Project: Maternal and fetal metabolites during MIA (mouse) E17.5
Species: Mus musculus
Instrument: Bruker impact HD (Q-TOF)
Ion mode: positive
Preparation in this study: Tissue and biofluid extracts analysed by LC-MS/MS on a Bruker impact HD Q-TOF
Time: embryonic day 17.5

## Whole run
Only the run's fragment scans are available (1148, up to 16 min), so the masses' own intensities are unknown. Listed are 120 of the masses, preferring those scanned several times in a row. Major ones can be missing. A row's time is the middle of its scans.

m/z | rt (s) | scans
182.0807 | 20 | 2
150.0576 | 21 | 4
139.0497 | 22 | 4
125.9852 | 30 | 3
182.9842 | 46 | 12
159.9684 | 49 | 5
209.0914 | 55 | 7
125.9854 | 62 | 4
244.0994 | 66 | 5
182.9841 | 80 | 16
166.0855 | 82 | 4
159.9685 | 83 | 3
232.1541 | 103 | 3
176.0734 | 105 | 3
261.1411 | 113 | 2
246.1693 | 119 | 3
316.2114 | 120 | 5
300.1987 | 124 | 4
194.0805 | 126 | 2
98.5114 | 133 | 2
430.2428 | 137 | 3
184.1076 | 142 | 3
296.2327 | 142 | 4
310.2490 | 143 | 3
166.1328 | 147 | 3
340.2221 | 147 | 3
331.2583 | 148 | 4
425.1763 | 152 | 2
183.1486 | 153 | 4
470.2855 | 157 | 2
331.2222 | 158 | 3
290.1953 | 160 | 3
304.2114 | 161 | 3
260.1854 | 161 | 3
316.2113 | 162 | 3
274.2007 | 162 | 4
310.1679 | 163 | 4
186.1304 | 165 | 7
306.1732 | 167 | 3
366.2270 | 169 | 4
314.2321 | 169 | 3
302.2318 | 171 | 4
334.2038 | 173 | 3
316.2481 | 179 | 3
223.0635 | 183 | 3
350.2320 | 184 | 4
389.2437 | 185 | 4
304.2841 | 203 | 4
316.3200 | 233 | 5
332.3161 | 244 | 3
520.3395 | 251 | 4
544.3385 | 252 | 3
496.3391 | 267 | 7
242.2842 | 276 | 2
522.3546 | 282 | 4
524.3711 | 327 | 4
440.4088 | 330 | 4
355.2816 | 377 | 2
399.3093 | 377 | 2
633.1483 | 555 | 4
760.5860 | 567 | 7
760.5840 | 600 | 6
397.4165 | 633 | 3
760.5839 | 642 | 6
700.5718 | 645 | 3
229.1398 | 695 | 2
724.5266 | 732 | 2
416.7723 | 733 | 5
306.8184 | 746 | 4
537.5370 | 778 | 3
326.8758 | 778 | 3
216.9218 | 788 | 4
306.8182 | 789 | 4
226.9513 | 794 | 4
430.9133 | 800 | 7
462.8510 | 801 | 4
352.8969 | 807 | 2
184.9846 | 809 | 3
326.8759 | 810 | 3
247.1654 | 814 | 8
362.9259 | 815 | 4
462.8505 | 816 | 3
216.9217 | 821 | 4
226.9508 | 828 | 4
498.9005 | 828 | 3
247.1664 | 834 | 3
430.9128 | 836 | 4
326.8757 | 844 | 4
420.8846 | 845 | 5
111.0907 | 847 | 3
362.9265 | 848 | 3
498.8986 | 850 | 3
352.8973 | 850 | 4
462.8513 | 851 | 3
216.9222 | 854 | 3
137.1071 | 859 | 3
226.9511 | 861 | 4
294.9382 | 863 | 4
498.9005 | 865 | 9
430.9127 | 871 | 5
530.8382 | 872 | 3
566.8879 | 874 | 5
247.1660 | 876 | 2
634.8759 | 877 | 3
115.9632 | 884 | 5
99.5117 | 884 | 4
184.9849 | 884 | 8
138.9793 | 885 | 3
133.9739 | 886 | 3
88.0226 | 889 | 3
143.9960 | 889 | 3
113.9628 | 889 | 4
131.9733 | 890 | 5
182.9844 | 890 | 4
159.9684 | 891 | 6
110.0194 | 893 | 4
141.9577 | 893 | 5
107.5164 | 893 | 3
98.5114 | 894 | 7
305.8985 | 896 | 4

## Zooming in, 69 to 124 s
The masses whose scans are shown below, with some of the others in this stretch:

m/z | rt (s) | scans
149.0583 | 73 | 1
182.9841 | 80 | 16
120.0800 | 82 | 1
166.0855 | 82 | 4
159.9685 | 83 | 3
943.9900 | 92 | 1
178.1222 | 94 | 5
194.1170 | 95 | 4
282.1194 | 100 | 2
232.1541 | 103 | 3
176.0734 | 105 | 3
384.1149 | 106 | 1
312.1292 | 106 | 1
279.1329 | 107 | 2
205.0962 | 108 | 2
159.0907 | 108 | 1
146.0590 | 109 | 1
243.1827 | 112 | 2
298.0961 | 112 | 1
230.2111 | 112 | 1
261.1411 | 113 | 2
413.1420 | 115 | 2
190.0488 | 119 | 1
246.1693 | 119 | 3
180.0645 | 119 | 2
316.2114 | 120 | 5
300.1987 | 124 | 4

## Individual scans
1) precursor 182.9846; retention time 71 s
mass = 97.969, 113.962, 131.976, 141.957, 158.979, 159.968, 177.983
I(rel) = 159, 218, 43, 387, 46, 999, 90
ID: Likely inorganic or metal-containing ion. (p = 0.80)

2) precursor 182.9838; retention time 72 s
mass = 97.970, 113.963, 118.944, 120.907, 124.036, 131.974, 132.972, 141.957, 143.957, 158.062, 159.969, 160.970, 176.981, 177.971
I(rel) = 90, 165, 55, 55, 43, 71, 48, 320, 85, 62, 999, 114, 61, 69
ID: Likely inorganic or metal-containing ion. (p = 0.80)

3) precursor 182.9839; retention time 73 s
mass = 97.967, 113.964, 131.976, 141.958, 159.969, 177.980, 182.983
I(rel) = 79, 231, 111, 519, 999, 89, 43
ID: Likely inorganic or metal-containing ion. (p = 0.80)

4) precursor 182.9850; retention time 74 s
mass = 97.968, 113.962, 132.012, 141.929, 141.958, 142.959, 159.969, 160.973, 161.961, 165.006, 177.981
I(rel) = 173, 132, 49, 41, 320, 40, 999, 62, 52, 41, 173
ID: Likely inorganic or metal-containing ion. (p = 0.80)

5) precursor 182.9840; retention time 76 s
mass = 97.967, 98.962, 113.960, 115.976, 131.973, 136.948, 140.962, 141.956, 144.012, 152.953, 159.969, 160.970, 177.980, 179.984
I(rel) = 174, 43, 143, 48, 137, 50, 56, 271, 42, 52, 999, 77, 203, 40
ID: Likely inorganic or metal-containing ion. (p = 0.80)

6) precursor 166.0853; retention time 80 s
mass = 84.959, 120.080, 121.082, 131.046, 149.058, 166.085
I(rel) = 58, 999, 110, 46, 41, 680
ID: Neutral formula C9H11NO2 ([M+H]+); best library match Phenylalanine, SMILES NC(Cc1ccccc1)C(=O)O.
Annotated peaks: 166.085: C9H12NO2+ (precursor); 149.058: C9H9O2+; 120.080: C8H10N+

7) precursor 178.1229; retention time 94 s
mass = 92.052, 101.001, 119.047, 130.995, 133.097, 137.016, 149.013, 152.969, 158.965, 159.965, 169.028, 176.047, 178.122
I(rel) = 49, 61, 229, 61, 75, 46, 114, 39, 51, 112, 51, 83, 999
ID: Ion formula C11H16NO+; adduct and structure open. This scan alone may not settle the call.

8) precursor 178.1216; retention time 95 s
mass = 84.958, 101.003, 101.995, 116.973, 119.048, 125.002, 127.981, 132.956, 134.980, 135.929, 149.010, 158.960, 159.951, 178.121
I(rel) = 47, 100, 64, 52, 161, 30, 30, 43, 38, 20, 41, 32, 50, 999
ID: Ion formula C11H16NO+; adduct and structure open. This scan alone may not settle the call.

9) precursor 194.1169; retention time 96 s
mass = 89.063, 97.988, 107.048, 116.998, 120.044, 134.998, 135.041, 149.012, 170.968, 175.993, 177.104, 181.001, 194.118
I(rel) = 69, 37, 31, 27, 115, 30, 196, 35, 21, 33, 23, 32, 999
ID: C11H16NO2+; most likely C11H15NO2 as [M+H]+. No structure assigned.

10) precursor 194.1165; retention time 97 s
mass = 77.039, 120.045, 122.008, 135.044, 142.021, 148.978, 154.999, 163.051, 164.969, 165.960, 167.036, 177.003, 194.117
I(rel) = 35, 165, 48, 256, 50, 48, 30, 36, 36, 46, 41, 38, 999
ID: Best ion formula, uncertain: C11H16NO2+. (p = 0.59).
Candidates for C11H15NO2 [M+H]+, with the chance of each: Butyl anthranilate, CCCCOC(=O)c1ccccc1N, p=0.13; 1,3-Benzodioxolylbutanamine, CCC(N)Cc1ccc2c(c1)OCO2, p=0.03; something else, p=0.84
Annotated peaks: 194.117: C11H16NO2+ (precursor); 135.044: C8H7O2+; 120.045: C7H6NO+; 77.039: C6H5+

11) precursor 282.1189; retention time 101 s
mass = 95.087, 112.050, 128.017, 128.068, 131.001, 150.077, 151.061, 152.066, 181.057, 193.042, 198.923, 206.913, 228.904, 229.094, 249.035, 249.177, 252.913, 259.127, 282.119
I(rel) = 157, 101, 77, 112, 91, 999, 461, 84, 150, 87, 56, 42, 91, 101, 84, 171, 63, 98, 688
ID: Best ion formula, uncertain: C11H16N5O4+. (p = 0.59).
Annotated peaks: 282.119: C11H16N5O4+ (precursor); 229.094: C8H13N4O4+; 151.061: C6H7N4O+; 150.077: C6H8N5+; 112.050: C4H6N3O+

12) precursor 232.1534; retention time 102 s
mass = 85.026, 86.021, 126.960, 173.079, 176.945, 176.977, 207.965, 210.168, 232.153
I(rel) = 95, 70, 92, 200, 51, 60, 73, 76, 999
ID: Best ion formula, uncertain: C11H22NO4+.

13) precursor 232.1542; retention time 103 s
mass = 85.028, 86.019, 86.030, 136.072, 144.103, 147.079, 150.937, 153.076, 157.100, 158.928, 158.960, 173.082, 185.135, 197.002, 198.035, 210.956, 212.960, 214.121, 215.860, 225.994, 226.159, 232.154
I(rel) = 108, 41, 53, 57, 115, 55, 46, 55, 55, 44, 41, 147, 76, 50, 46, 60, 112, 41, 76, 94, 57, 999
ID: acylcarnitine; CAR 4:0; C11H21NO4; [M+H]+.
Annotated peaks: 232.154: C11H22NO4+ (precursor); 173.082: C8H13O4+; 144.103: C7H14NO2+; 85.028: C4H5O2+

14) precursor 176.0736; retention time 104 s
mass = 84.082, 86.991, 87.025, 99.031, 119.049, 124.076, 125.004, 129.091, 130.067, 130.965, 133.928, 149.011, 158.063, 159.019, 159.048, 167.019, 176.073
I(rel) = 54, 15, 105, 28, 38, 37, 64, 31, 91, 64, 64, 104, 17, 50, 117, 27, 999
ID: Precursor loses H2O to 158.063. By mass alone: 84.082 C5H10N+.

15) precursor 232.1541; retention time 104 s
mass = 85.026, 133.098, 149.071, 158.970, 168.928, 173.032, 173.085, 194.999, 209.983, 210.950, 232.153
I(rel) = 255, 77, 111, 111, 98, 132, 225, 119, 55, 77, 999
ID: Best ion formula, uncertain: C11H22NO4+.

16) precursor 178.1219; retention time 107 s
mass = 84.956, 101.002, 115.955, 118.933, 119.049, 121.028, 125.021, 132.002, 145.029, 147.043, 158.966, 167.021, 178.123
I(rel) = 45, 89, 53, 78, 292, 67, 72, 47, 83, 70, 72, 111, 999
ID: Best ion formula, uncertain: C11H16NO+. This scan alone may not settle the call.

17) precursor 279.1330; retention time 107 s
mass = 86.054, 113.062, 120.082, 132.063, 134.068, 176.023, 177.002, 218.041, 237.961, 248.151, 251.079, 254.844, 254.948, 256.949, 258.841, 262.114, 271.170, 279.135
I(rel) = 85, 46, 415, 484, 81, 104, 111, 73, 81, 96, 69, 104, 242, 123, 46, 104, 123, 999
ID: Best ion formula, uncertain: C14H19N2O4+. This scan alone may not settle the call. Much of the strong signal is not assigned to this ion.

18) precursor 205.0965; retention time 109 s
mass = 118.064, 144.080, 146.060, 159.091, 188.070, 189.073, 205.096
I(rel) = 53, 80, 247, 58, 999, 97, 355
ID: Tryptophan, C11H12N2O2, [M+H]+, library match (level 2). SMILES NC(Cc1c[nH]c2ccccc12)C(=O)O The isomer O=C(O)CNCc1c[nH]c2ccccc12 fits about as well. Belongs to Indoles and derivatives.
Annotated peaks: 205.096: C11H13N2O2+ (precursor); 188.070: C11H10NO2+; 159.091: C10H11N2+; 146.060: C9H8NO+; 144.080: C10H10N+; 118.064: C8H8N+

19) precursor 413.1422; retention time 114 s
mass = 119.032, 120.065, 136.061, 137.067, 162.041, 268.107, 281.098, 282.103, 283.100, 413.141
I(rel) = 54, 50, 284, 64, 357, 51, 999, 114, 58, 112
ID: Tentative: N6-Threonylcarbamoyladenosine (C15H20N6O8, [M+H]+), N(C(=O)NC(C(=O)O)C(C)O)c1ncnc2c1ncn2C1OC(CO)C(O)C1O, or a close isomer.
Annotated peaks: 413.141: C15H21N6O8+ (precursor); 162.041: C6H4N5O+; 120.065: C4H10NO3+

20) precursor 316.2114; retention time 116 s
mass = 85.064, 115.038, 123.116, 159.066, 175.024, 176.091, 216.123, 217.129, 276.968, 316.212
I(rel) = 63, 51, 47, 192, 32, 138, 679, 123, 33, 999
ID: Tentatively COC(=O)CCC(=O)OCCN1C(C)(C)CC(O)CC1(C)C (C16H29NO5, [M+H]+). (p = 0.61).
Candidates for C16H29NO5 [M+H]+, with the chance of each: COC(=O)CCC(=O)OCCN1C(C)(C)CC(O)CC1(C)C, p=0.61; C=C(CC(=O)OC)OOCCN1C(C)(C)CC(O)CC1(C)C, p=0.06; COC(=O)CCC(=O)OCCN1C(C)(C)CCC(O)C1(C)C, p=0.03; something else, p=0.30
Annotated peaks: 316.212: C16H30NO5+ (precursor); 216.123: C10H18NO4+; 176.091: C7H14NO4+; 159.066: C7H11O4+; 123.116: C9H15+; 115.038: C5H7O3+; 85.064: C5H9O+

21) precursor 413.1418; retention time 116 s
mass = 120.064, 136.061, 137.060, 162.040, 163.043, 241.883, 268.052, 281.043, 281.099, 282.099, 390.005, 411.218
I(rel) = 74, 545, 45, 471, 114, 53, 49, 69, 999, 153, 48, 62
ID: Likely N6-Threonylcarbamoyladenosine, CC(O)C(NC(=O)Nc1ncnc2c1ncn2C1OC(CO)C(O)C1O)C(=O)O or a close isomer (C15H20N6O8, [M+H]+). (p = 0.89). Class: Purine nucleosides.
Candidates for C15H20N6O8 [M+H]+, with the chance of each: N6-Threonylcarbamoyladenosine, CC(O)C(NC(=O)Nc1ncnc2c1ncn2C1OC(CO)C(O)C1O)C(=O)O, p=0.36; something else, p=0.64
Annotated peaks: 281.099: C10H13N6O4+; 268.052: C5H10N5O8+; 137.060: C8H9O2+

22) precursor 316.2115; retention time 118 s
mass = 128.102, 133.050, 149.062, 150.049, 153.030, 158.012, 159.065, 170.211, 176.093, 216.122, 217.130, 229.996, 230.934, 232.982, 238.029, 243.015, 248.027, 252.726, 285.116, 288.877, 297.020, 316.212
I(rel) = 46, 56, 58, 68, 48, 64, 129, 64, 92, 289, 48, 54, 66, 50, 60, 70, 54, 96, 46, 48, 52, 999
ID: Best ion formula, uncertain: C16H30NO5+.

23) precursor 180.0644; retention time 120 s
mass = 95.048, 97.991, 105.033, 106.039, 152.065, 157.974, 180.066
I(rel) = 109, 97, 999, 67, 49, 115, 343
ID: Ion formula C9H10NO3+; adduct and structure open. (p = 1.00). Class: Benzene and substituted derivatives.
Annotated peaks: 180.066: C9H10NO3+ (precursor); 105.033: C7H5O+; 95.048: C6H7O+

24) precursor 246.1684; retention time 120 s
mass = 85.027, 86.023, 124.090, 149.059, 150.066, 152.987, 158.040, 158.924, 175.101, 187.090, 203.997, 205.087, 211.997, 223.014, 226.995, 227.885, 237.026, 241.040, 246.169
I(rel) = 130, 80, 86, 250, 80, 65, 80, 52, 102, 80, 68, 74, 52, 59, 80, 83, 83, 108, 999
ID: Best ion formula, uncertain: C12H24NO4+. This scan alone may not settle the call.

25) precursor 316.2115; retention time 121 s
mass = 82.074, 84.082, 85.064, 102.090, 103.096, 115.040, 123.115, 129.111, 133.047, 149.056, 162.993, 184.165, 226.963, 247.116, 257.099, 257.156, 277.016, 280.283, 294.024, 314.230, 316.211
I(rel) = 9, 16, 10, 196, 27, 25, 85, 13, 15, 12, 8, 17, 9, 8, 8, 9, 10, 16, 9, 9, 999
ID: Best ion formula, uncertain: C16H30NO5+. This scan alone may not settle the call. (p = 0.69).
Candidates for C16H29NO5 [M+H]+, with the chance of each: COC(=O)CCC(=O)OCCN1C(C)(C)CC(O)CC1(C)C, p=0.24; C=C(CC(=O)OC)OOCCN1C(C)(C)CC(O)CC1(C)C, p=0.13; something else, p=0.63
Annotated peaks: 316.211: C16H30NO5+ (precursor); 115.040: C5H7O3+; 102.090: C5H12NO+; 85.064: C5H9O+

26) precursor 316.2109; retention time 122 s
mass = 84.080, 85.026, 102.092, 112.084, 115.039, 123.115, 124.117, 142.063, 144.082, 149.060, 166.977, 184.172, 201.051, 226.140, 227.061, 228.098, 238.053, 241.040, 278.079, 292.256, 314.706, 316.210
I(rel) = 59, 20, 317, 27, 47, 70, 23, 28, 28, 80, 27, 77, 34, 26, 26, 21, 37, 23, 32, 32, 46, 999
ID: C16H30NO5+; most likely C16H29NO5 as [M+H]+. No structure assigned. This scan alone may not settle the call. (p = 0.84).
Candidates for C16H29NO5 [M+H]+, with the chance of each: COC(=O)CCC(=O)OCCN1C(C)(C)CC(O)CC1(C)C, p=0.09; CC1(C)CC(OC(=O)CCCC(=O)O)CC(C)(C)N1CCO (in silico), p=0.03; something else, p=0.88
Annotated peaks: 316.210: C16H30NO5+ (precursor); 149.060: C9H9O2+; 144.082: C10H10N+; 115.039: C5H7O3+; 102.092: C5H12NO+; 84.080: C5H10N+

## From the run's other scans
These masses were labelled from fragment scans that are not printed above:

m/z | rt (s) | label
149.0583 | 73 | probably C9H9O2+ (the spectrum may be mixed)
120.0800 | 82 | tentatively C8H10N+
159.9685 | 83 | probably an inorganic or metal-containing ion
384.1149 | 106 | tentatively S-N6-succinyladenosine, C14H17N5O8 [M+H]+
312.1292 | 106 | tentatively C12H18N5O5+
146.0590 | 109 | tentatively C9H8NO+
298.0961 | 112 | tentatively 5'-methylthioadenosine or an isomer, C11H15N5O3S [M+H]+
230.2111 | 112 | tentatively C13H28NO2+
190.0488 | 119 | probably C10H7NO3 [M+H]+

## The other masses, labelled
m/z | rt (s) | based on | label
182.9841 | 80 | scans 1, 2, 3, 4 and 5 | probably an inorganic or metal-containing ion
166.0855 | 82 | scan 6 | putatively Phenylalanine, C9H11NO2 [M+H]+
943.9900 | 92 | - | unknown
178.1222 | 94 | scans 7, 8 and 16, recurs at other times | probably C11H16NO+ (perhaps background, or a peak's tail)
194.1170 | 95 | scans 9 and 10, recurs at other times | probably C11H15NO2 [M+H]+ (perhaps background, or a peak's tail)
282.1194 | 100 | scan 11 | tentatively C11H16N5O4+
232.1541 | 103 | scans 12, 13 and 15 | CAR 4:0, C11H21NO4 [M+H]+
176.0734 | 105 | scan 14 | unknown
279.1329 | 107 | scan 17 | tentatively C14H19N2O4+ (the spectrum may be mixed)
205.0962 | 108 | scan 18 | putatively Tryptophan or an isomer, C11H12N2O2 [M+H]+
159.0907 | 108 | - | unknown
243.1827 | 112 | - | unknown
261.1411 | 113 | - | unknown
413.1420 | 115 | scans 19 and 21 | likely N6-Threonylcarbamoyladenosine or an isomer, C15H20N6O8 [M+H]+
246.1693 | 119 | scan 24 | tentatively C12H24NO4+
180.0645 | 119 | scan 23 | C9H10NO3+
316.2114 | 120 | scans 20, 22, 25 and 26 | tentatively COC(=O)CCC(=O)OCCN1C(C)(C)CC(O)CC1(C)C, C16H29NO5 [M+H]+, usually a lab contaminant
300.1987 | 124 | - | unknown